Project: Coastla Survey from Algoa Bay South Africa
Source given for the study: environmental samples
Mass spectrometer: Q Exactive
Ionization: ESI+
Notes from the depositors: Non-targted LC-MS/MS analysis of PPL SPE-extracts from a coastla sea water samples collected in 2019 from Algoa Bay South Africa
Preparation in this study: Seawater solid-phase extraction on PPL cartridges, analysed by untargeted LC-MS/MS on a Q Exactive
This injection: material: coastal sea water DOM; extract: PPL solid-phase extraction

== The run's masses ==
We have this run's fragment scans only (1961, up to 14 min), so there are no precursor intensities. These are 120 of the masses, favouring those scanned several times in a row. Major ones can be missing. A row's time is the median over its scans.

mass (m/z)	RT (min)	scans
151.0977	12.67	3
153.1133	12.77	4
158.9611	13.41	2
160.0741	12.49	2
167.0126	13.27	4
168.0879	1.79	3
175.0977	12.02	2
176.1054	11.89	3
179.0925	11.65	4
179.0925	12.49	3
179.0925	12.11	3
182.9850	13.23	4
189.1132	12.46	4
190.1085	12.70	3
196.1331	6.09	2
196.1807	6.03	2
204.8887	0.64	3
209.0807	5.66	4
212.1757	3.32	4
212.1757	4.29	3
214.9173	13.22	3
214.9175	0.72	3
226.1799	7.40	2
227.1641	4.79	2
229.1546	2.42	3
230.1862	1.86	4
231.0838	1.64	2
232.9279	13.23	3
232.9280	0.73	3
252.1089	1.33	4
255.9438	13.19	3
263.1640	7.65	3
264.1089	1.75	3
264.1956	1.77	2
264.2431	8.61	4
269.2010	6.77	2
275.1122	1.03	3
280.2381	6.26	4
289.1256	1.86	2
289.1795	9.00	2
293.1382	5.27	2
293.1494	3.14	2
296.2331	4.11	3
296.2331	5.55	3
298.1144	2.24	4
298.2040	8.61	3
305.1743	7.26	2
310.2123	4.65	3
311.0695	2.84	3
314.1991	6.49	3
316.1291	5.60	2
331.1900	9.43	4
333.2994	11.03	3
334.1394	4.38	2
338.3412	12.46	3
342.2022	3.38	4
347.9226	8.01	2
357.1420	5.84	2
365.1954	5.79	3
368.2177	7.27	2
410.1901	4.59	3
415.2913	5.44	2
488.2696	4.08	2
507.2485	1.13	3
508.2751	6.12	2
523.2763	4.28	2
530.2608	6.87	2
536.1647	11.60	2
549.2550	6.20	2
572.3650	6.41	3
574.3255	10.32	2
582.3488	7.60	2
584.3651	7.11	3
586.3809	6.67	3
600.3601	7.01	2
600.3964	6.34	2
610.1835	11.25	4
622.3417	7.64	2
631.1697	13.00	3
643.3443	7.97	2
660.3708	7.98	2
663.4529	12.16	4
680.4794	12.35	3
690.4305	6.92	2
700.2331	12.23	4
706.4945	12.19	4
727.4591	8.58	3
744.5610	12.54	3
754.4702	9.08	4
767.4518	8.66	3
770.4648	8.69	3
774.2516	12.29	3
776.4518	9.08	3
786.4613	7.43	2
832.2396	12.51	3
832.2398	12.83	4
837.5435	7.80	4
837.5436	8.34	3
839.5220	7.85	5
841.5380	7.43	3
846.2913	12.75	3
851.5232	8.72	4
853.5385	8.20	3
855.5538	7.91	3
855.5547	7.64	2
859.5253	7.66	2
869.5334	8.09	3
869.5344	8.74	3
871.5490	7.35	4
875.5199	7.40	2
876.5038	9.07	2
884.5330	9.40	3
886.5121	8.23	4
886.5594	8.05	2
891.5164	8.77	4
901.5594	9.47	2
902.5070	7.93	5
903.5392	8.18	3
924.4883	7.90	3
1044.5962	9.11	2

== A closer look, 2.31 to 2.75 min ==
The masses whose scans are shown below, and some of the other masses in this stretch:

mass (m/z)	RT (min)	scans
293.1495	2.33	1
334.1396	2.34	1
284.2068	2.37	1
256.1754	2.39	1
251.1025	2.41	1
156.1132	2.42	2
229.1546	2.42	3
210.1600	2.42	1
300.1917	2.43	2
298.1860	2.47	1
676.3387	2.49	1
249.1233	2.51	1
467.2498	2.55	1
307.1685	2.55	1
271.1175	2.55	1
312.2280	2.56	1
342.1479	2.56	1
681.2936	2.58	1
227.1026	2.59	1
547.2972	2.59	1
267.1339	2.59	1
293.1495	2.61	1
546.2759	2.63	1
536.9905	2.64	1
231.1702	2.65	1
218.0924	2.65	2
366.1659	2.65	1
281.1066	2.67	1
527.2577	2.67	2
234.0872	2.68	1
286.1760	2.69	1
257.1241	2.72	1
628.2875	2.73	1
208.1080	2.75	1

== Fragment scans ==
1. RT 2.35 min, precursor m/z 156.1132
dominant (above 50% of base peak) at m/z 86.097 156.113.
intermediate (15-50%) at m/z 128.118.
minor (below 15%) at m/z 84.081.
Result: Likely formula C7H13N3O ([M+H]+, ion C7H14N3O+).
Peak assignments: m/z 86.097 C5H12N+; m/z 128.118 C6H14N3+; m/z 156.113 precursor
Ranked candidates for C7H13N3O [M+H]+: 2-amino-4-butyl-1,4-dihydroimidazol-5-one, CCCCC1N=C(N)NC1=O, p=15%; 2-amino-4,4-diethyl-1H-imidazol-5-one, CCC1(CC)N=C(N)NC1=O, p=10%; 2-amino-4-(2-methylpropyl)-1,4-dihydroimidazol-5-one, CC(C)CC1N=C(N)NC1=O, p=5%; other, p=70%

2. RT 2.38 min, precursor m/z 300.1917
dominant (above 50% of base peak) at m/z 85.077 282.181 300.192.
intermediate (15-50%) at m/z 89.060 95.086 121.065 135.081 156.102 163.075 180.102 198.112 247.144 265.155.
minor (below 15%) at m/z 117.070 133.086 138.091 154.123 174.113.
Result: Tentative composition C14H26N3O4+.
Peak assignments: m/z 85.077 C4H9N2+; m/z 95.086 C7H11+; m/z 117.070 C9H9+; m/z 121.065 C8H9O+; m/z 135.081 C9H11O+; m/z 138.091 C8H12NO+; m/z 154.123 C9H16NO+; m/z 156.102 C8H14NO2+; m/z 163.075 C10H11O2+; m/z 174.113 C8H16NO3+; m/z 180.102 C10H14NO2+; m/z 198.112 C10H16NO3+; m/z 247.144 C14H19N2O2+; m/z 265.155 C14H21N2O3+; m/z 282.181 C14H24N3O3+; m/z 300.192 precursor

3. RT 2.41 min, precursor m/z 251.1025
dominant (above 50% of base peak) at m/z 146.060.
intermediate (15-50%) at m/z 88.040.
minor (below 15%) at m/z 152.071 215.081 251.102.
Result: Likely formula C12H14N2O4 ([M+H]+, ion C12H15N2O4+).
Peak assignments: m/z 88.040 C3H6NO2+; m/z 146.060 C9H8NO+; m/z 251.102 precursor
Ranked candidates for C12H14N2O4 [M+H]+: COC(=O)C(N)CC1(O)C(=O)Nc2ccccc21 (in silico), p=10%; other, p=90%

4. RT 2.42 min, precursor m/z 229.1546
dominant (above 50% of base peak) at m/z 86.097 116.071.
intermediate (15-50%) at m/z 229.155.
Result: [M+H]+ of C11H20N2O3; a weak lead is H-Ile-Pro-OH, CCC(C)C(N)C(=O)N1CCCC1C(=O)O or something close to it. Likely class: Carboxylic acids and derivatives.
Peak assignments: m/z 86.097 C5H12N+; m/z 116.071 C5H10NO2+; m/z 229.155 precursor
Ranked candidates for C11H20N2O3 [M+H]+: H-Ile-Pro-OH, CCC(C)C(N)C(=O)N1CCCC1C(=O)O, p=18%; Leucylproline, CC(C)CC(N)C(=O)N1CCCC1C(=O)O, p=14%; other, p=68%

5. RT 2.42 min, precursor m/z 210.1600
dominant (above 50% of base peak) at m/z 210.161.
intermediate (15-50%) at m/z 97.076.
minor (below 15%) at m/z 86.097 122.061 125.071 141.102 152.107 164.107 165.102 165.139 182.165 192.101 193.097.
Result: Likely formula C11H19N3O ([M+H]+, ion C11H20N3O+). Likely class: Carboxylic acids and derivatives.
Peak assignments: m/z 86.097 C5H12N+; m/z 97.076 C5H9N2+; m/z 141.102 C7H13N2O+; m/z 152.107 C9H14NO+; m/z 164.107 C10H14NO+; m/z 165.102 C9H13N2O+; m/z 182.165 C10H20N3+; m/z 210.161 precursor
Ranked candidates for C11H19N3O [M+H]+: CC(C)CC(N)C(=O)N1CCCC1C#N, p=4%; CCC(C)C(N)C(=O)N1CCCC1C#N, p=4%; CC(C)(C)C(N)C(=O)N1CCCC1C#N, p=3%; other, p=89%

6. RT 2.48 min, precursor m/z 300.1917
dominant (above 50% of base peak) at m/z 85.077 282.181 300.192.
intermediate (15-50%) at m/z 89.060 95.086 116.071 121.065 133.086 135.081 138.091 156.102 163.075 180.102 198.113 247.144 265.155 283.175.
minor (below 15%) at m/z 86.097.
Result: Tentative composition C14H26N3O4+.
Peak assignments: m/z 85.077 C4H9N2+; m/z 86.097 C5H12N+; m/z 95.086 C7H11+; m/z 116.071 C5H10NO2+; m/z 121.065 C8H9O+; m/z 135.081 C9H11O+; m/z 138.091 C8H12NO+; m/z 156.102 C8H14NO2+; m/z 163.075 C10H11O2+; m/z 180.102 C10H14NO2+; m/z 198.113 C10H16NO3+; m/z 247.144 C14H19N2O2+; m/z 265.155 C14H21N2O3+; m/z 282.181 C14H24N3O3+; m/z 300.192 precursor

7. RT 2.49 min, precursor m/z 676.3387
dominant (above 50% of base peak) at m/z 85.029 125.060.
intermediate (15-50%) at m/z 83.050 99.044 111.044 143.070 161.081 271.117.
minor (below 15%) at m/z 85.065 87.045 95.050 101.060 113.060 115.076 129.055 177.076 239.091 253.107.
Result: Tentative composition C28H54NO17+.
Peak assignments: m/z 83.050 C5H7O+; m/z 85.029 C4H5O2+; m/z 85.065 C5H9O+; m/z 87.045 C4H7O2+; m/z 95.050 C6H7O+; m/z 99.044 C5H7O2+; m/z 101.060 C5H9O2+; m/z 111.044 C6H7O2+; m/z 113.060 C6H9O2+; m/z 115.076 C6H11O2+; m/z 125.060 C7H9O2+; m/z 129.055 C6H9O3+; m/z 143.070 C7H11O3+; m/z 161.081 C7H13O4+; m/z 271.117 C13H19O6+

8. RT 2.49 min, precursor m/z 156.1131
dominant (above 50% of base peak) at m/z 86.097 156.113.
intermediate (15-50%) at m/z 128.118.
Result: Likely formula C7H13N3O ([M+H]+, ion C7H14N3O+).
Peak assignments: m/z 86.097 C5H12N+; m/z 128.118 C6H14N3+; m/z 156.113 precursor
Ranked candidates for C7H13N3O [M+H]+: 2-amino-4-butyl-1,4-dihydroimidazol-5-one, CCCCC1N=C(N)NC1=O, p=15%; 2-amino-4,4-diethyl-1H-imidazol-5-one, CCC1(CC)N=C(N)NC1=O, p=10%; 2-amino-4-(2-methylpropyl)-1,4-dihydroimidazol-5-one, CC(C)CC1N=C(N)NC1=O, p=5%; other, p=70%

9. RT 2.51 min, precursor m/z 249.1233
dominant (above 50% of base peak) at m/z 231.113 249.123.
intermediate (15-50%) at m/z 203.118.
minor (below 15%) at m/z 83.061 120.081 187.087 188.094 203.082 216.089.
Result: Likely formula C13H16N2O3 ([M+H]+, ion C13H17N2O3+).
Peak assignments: m/z 83.061 C4H7N2+; m/z 188.094 C11H12N2O+•; m/z 203.118 C12H15N2O+; m/z 231.113 C13H15N2O2+; m/z 249.123 precursor
Ranked candidates for C13H16N2O3 [M+H]+: Cc1c(N)c(O)c2c(C)c3n(c2c1O)CCC3O, p=5%; Cc1c(CO)c2c(n1C)C(=O)C=C(N(C)C)C2=O, p=5%; CC1=C(N2CC2)C(=O)C(CCO)=C(N2CC2)C1=O, p=3%; other, p=87%

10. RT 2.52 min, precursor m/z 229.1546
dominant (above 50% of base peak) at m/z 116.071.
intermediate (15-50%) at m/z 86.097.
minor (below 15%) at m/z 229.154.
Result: [M+H]+ of C11H20N2O3; a weak lead is H-Ile-Pro-OH, CCC(C)C(N)C(=O)N1CCCC1C(=O)O or something close to it. Likely class: Carboxylic acids and derivatives.
Peak assignments: m/z 86.097 C5H12N+; m/z 116.071 C5H10NO2+; m/z 229.154 precursor
Ranked candidates for C11H20N2O3 [M+H]+: H-Ile-Pro-OH, CCC(C)C(N)C(=O)N1CCCC1C(=O)O, p=18%; Leucylproline, CC(C)CC(N)C(=O)N1CCCC1C(=O)O, p=14%; other, p=68%

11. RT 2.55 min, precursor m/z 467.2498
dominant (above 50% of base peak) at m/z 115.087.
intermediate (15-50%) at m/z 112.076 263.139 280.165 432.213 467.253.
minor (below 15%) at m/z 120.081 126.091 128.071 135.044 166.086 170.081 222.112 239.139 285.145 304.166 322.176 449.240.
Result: Likely formula C22H34N4O7 ([M+H]+, ion C22H35N4O7+). Likely class: Carboxylic acids and derivatives.
Peak assignments: m/z 112.076 C6H10NO+; m/z 115.087 C5H11N2O+; m/z 120.081 C8H10N+; m/z 126.091 C7H12NO+; m/z 128.071 C6H10NO2+; m/z 135.044 C8H7O2+; m/z 166.086 C9H12NO2+; m/z 170.081 C8H12NO3+; m/z 239.139 C12H19N2O3+; m/z 263.139 C14H19N2O3+; m/z 280.165 C14H22N3O3+; m/z 285.145 C13H21N2O5+; m/z 304.166 C16H22N3O3+; m/z 322.176 C16H24N3O4+; m/z 432.213 C22H30N3O6+; m/z 449.240 C22H33N4O6+; m/z 467.253 precursor

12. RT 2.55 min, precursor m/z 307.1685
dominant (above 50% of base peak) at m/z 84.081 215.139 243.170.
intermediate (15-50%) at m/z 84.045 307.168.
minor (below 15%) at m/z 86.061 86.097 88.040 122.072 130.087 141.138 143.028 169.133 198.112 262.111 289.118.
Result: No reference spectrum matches. Candidate ion formulas, none certain: C13H27N2O4S+ 0.59. If right, neutral C13H26N2O4S, [M+H]+. If C13H27N2O4S+: assigned product ions: 262.111 C11H20NO4S+, 243.170 C12H23N2O3+, 215.139 C10H19N2O3+, 169.133 C9H17N2O+, 86.097 C5H12N+, 86.061 C4H8NO+, 84.081 C5H10N+, 84.045 C4H6NO+.

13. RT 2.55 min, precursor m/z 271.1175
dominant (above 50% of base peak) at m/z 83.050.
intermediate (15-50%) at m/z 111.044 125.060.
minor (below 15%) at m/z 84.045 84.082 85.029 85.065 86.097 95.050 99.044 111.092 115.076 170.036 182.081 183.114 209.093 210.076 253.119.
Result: Tentative composition C13H19O6+.
Peak assignments: m/z 83.050 C5H7O+; m/z 85.029 C4H5O2+; m/z 85.065 C5H9O+; m/z 95.050 C6H7O+; m/z 99.044 C5H7O2+; m/z 111.044 C6H7O2+; m/z 115.076 C6H11O2+; m/z 125.060 C7H9O2+; m/z 170.036 C11H6O2+•

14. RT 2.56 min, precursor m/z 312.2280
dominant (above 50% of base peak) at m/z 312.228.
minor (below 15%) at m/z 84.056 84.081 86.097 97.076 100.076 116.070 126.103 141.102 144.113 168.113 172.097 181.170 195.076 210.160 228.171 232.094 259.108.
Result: Tentative composition C16H30N3O3+.
Peak assignments: m/z 84.056 C3H6N3+; m/z 84.081 C5H10N+; m/z 86.097 C5H12N+; m/z 97.076 C5H9N2+; m/z 100.076 C5H10NO+; m/z 116.070 C5H10NO2+; m/z 126.103 C6H12N3+; m/z 141.102 C7H13N2O+; m/z 144.113 C6H14N3O+; m/z 168.113 C8H14N3O+; m/z 172.097 C8H14NO3+; m/z 181.170 C11H21N2+; m/z 210.160 C11H20N3O+; m/z 228.171 C11H22N3O2+; m/z 312.228 precursor

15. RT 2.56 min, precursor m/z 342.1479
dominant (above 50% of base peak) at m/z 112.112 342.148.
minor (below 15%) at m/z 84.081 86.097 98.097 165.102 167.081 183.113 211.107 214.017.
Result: [M+H]+ of C15H23N3O4S: Sulpiride, CCN1CCCC1CNC(=O)c1cc(S(N)(=O)=O)ccc1OC. Likely class: Benzene and substituted derivatives.
Peak assignments: m/z 84.081 C5H10N+; m/z 98.097 C6H12N+ (piece *C1CCCN1CC); m/z 112.112 C7H14N+ (piece *CC1CCCN1CC); m/z 183.113 C9H15N2O2+; m/z 214.017 C8H8NO4S+ (piece *C(=O)c1cc(S(N)(=O)=O)ccc1OC); m/z 342.148 precursor
Ranked candidates for C15H23N3O4S [M+H]+: Sulpiride, CCN1CCCC1CNC(=O)c1cc(S(N)(=O)=O)ccc1OC, p=95%; other, p=5%

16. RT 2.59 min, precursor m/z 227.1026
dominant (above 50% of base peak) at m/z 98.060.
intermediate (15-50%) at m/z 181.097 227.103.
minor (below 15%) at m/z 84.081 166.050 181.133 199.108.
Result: Composition C10H15N2O4+; not identified further. Likely class: Carboxylic acids and derivatives.
Peak assignments: m/z 98.060 C5H8NO+; m/z 181.097 C9H13N2O2+; m/z 227.103 precursor
Ranked candidates: CC(O)C(NC(=O)C1CCCN1C=O)C(=O)O as [M+H-H2O]+ (in silico), p=5%; Cyclo(Pro-Glu), O=C(O)CCC1NC(=O)C2CCCN2C1=O as [M+H]+, p=4%; PyroGlu-Pro, O=C1CCC(C(=O)N2CCCC2C(=O)O)N1 as [M+H]+, p=3%; CC(O)C(NC(=O)C1CCC(=O)N1C)C(=O)O as [M+H-H2O]+ (in silico), p=3%; other, p=85%

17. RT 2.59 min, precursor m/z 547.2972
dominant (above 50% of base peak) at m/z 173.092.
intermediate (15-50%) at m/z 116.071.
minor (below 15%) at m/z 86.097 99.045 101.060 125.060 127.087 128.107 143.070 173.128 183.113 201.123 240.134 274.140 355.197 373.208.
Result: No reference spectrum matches. Candidate ion formulas, none certain: C24H43N4O10+ 0.22. Fragments with one fitting formula: 173.092 C7H13N2O3+, 128.107 C7H14NO+, 116.071 C5H10NO2+, 101.060 C5H9O2+.

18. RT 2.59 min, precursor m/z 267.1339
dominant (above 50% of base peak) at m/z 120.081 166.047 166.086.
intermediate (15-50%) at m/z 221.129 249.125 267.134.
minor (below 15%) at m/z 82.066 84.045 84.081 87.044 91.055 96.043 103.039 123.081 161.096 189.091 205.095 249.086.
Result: [M+H]+ of C13H18N2O4; probably H-Thr-Phe-OH, CC(O)C(N)C(=O)NC(Cc1ccccc1)C(=O)O or a near isomer. Likely class: Carboxylic acids and derivatives.
Peak assignments: m/z 82.066 C5H8N+; m/z 84.045 C4H6NO+; m/z 84.081 C5H10N+; m/z 87.044 C4H7O2+; m/z 91.055 C7H7+; m/z 103.039 C4H7O3+; m/z 120.081 C8H10N+; m/z 123.081 C8H11O+; m/z 161.096 C11H13O+; m/z 166.086 C9H12NO2+; m/z 189.091 C12H13O2+; m/z 221.129 C12H17N2O2+; m/z 267.134 precursor

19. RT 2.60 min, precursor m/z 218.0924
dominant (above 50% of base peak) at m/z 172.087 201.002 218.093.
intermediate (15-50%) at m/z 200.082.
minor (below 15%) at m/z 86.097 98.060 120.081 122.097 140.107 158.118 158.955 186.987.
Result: Likely formula C11H11N3O2 ([M+H]+, ion C11H12N3O2+).
Peak assignments: m/z 172.087 C10H10N3+; m/z 200.082 C11H10N3O+; m/z 218.093 precursor

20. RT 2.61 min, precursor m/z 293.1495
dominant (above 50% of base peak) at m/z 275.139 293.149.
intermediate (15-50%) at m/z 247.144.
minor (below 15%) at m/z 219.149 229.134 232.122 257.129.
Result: Likely formula C15H20N2O4 ([M+H]+, ion C15H21N2O4+).
Peak assignments: m/z 219.149 C13H19N2O+; m/z 247.144 C14H19N2O2+; m/z 257.129 C15H17N2O2+; m/z 275.139 C15H19N2O3+; m/z 293.149 precursor

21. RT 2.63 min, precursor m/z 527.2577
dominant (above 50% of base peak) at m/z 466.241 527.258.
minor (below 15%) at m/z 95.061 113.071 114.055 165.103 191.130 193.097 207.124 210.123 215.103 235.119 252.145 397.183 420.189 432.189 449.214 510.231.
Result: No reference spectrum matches. Formula: undetermined. Fragments with one fitting formula: 114.055 C5H8NO2+, 113.071 C5H9N2O+.

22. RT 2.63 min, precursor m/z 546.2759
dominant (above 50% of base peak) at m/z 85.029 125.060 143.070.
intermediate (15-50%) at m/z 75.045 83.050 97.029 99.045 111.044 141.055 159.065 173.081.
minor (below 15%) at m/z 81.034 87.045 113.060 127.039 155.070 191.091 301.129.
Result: Tentative composition C22H44NO14+.
Peak assignments: m/z 75.045 C3H7O2+; m/z 81.034 C5H5O+; m/z 83.050 C5H7O+; m/z 85.029 C4H5O2+; m/z 87.045 C4H7O2+; m/z 97.029 C5H5O2+; m/z 99.045 C5H7O2+; m/z 111.044 C6H7O2+; m/z 113.060 C6H9O2+; m/z 125.060 C7H9O2+; m/z 127.039 C6H7O3+; m/z 141.055 C7H9O3+; m/z 143.070 C7H11O3+; m/z 155.070 C8H11O3+; m/z 159.065 C7H11O4+; m/z 173.081 C8H13O4+; m/z 191.091 C8H15O5+
Ranked candidates for C22H40O14 [M+NH4]+: COCC1OC(OC2C(C)OC(OC3C(O)OC(C)C(O)C3OC)C(OC)C2OC)C(O)C(O)C1O, p=5%; CCCOC1OC(COC2OC(C)C(O)C(O)C2O)C(O)C(OC2CC(CO)C(O)C(O)C2O)C1O, p=4%; COCC1OC(OC2C(C)C(OCC3OC(OC)C(C)C(O)C3O)OC(CO)C2O)C(O)C(O)C1O, p=4%; COCC1OC(OC2C(C)OC(OC3C(O)OC(C)C(O)C3OC)C(O)C2OC)C(O)C(OC)C1O, p=3%; other, p=84%

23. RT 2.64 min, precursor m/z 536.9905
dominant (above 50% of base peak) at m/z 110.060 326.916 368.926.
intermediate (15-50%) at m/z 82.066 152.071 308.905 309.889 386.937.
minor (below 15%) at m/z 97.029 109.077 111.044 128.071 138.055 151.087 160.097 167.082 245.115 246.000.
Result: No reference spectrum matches. Formula: undetermined. Fragments with one fitting formula: 160.097 C7H14NO3+, 152.071 C8H10NO2+, 151.087 C8H11N2O+, 138.055 C7H8NO2+, 128.071 C6H10NO2+, 110.060 C6H8NO+, 109.077 C6H9N2+, 97.029 C5H5O2+, 82.066 C5H8N+.

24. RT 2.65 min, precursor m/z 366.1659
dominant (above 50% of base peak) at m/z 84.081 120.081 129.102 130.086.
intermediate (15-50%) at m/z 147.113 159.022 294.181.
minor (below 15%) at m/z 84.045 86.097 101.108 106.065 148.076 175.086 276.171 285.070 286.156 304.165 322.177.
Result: Likely formula C17H23N3O6 ([M+H]+, ion C17H24N3O6+). Likely class: Carboxylic acids and derivatives.
Peak assignments: m/z 84.045 C4H6NO+; m/z 84.081 C5H10N+; m/z 86.097 C5H12N+; m/z 101.108 C5H13N2+; m/z 106.065 C7H8N+; m/z 120.081 C8H10N+; m/z 129.102 C6H13N2O+; m/z 130.086 C6H12NO2+; m/z 147.113 C6H15N2O2+; m/z 148.076 C9H10NO+; m/z 175.086 C10H11N2O+; m/z 276.171 C15H22N3O2+; m/z 286.156 C16H20N3O2+; m/z 294.181 C15H24N3O3+; m/z 322.177 C16H24N3O4+
Ranked candidates for C17H23N3O6 [M+H]+: NCCCCC(NC(=O)CNC(=O)C(=O)Cc1ccc(O)cc1)C(=O)O (in silico), p=11%; CCOC(=O)C(=O)Nc1ccccc1C(=O)NC(CCCCN)C(=O)O (in silico), p=5%; other, p=84%

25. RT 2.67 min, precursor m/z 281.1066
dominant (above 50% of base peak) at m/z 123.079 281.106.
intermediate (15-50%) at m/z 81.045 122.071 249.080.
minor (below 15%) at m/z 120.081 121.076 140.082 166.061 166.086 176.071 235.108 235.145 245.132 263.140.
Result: [M+H]+ of C12H16N4O2S; best candidate, uncertain: Cc1ncc(Cn2c(C)c(CCO)sc2=O)c(N)n1.
Peak assignments: m/z 81.045 C4H5N2+; m/z 120.081 C8H10N+; m/z 121.076 C7H9N2+; m/z 122.071 C6H8N3+; m/z 123.079 C6H9N3+•; m/z 166.061 C7H8N3O2+; m/z 249.080 C11H13N4OS+; m/z 281.106 precursor
Ranked candidates for C12H16N4O2S [M+H]+: Cc1ncc(Cn2c(C)c(CCO)sc2=O)c(N)n1, p=61%; other, p=39%

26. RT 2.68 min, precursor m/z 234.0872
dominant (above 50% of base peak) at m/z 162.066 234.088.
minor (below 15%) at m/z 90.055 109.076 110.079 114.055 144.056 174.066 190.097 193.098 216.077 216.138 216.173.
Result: Composition C11H12N3O3+; not identified further.
Peak assignments: m/z 109.076 C6H9N2+; m/z 114.055 C5H8NO2+; m/z 162.066 C8H8N3O+; m/z 190.097 C10H12N3O+; m/z 216.077 C11H10N3O2+; m/z 234.088 precursor

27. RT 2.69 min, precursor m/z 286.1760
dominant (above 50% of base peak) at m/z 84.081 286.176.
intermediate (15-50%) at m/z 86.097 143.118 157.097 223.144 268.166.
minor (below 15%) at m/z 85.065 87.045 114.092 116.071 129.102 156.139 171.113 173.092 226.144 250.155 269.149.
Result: Likely formula C13H23N3O4 ([M+H]+, ion C13H24N3O4+).
Peak assignments: m/z 84.081 C5H10N+; m/z 85.065 C5H9O+; m/z 86.097 C5H12N+; m/z 87.045 C4H7O2+; m/z 114.092 C6H12NO+; m/z 116.071 C5H10NO2+; m/z 129.102 C6H13N2O+; m/z 143.118 C7H15N2O+; m/z 156.139 C9H18NO+; m/z 157.097 C7H13N2O2+; m/z 171.113 C8H15N2O2+; m/z 173.092 C7H13N2O3+; m/z 223.144 C12H19N2O2+; m/z 226.144 C12H20NO3+; m/z 250.155 C13H20N3O2+; m/z 268.166 C13H22N3O3+; m/z 269.149 C13H21N2O4+; m/z 286.176 precursor

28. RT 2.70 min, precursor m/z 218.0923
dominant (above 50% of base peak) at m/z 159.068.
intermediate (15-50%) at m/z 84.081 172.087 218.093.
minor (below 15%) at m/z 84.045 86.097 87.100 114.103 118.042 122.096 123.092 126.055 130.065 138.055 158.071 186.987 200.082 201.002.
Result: Likely formula C11H11N3O2 ([M+H]+, ion C11H12N3O2+).
Peak assignments: m/z 126.055 C6H8NO2+; m/z 138.055 C7H8NO2+; m/z 158.071 C9H8N3+; m/z 159.068 C10H9NO+•; m/z 172.087 C10H10N3+; m/z 200.082 C11H10N3O+; m/z 218.093 precursor

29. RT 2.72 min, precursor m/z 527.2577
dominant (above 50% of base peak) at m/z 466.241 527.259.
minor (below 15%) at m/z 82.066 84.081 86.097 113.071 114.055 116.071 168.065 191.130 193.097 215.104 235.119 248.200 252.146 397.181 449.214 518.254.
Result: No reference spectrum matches. Formula: undetermined. Fragments with one fitting formula: 114.055 C5H8NO2+, 113.071 C5H9N2O+, 84.081 C5H10N+.

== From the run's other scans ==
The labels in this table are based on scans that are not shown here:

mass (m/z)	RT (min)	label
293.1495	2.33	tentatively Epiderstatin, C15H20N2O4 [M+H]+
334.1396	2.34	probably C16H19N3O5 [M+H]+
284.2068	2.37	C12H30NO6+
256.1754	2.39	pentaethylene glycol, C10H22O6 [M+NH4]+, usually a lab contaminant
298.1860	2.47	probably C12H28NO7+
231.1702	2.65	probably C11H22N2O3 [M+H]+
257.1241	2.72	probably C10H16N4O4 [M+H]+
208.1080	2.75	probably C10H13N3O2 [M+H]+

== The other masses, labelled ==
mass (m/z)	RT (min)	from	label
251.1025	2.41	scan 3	probably C12H14N2O4 [M+H]+
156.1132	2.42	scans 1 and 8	probably C7H13N3O [M+H]+
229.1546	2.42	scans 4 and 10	tentatively H-Ile-Pro-OH or an isomer, C11H20N2O3 [M+H]+
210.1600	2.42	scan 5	probably C11H19N3O [M+H]+
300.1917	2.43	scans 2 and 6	tentatively C14H26N3O4+
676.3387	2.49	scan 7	tentatively C28H54NO17+
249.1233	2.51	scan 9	probably C13H16N2O3 [M+H]+
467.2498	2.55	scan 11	probably C22H34N4O7 [M+H]+
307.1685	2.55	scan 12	unlabelled
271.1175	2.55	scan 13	tentatively C13H19O6+
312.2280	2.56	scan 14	tentatively C16H30N3O3+
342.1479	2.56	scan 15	Sulpiride, C15H23N3O4S [M+H]+
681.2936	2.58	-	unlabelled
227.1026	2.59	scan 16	C10H15N2O4+
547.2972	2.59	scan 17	unlabelled
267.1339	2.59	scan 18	likely H-Thr-Phe-OH or an isomer, C13H18N2O4 [M+H]+
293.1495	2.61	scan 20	probably C15H20N2O4 [M+H]+
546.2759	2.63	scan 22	tentatively C22H44NO14+
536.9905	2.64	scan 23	unlabelled
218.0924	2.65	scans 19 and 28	probably C11H11N3O2 [M+H]+
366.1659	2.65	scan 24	probably C17H23N3O6 [M+H]+
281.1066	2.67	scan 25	tentatively Cc1ncc(Cn2c(C)c(CCO)sc2=O)c(N)n1, C12H16N4O2S [M+H]+
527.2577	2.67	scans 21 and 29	unlabelled
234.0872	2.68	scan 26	C11H12N3O3+
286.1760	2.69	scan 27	probably C13H23N3O4 [M+H]+
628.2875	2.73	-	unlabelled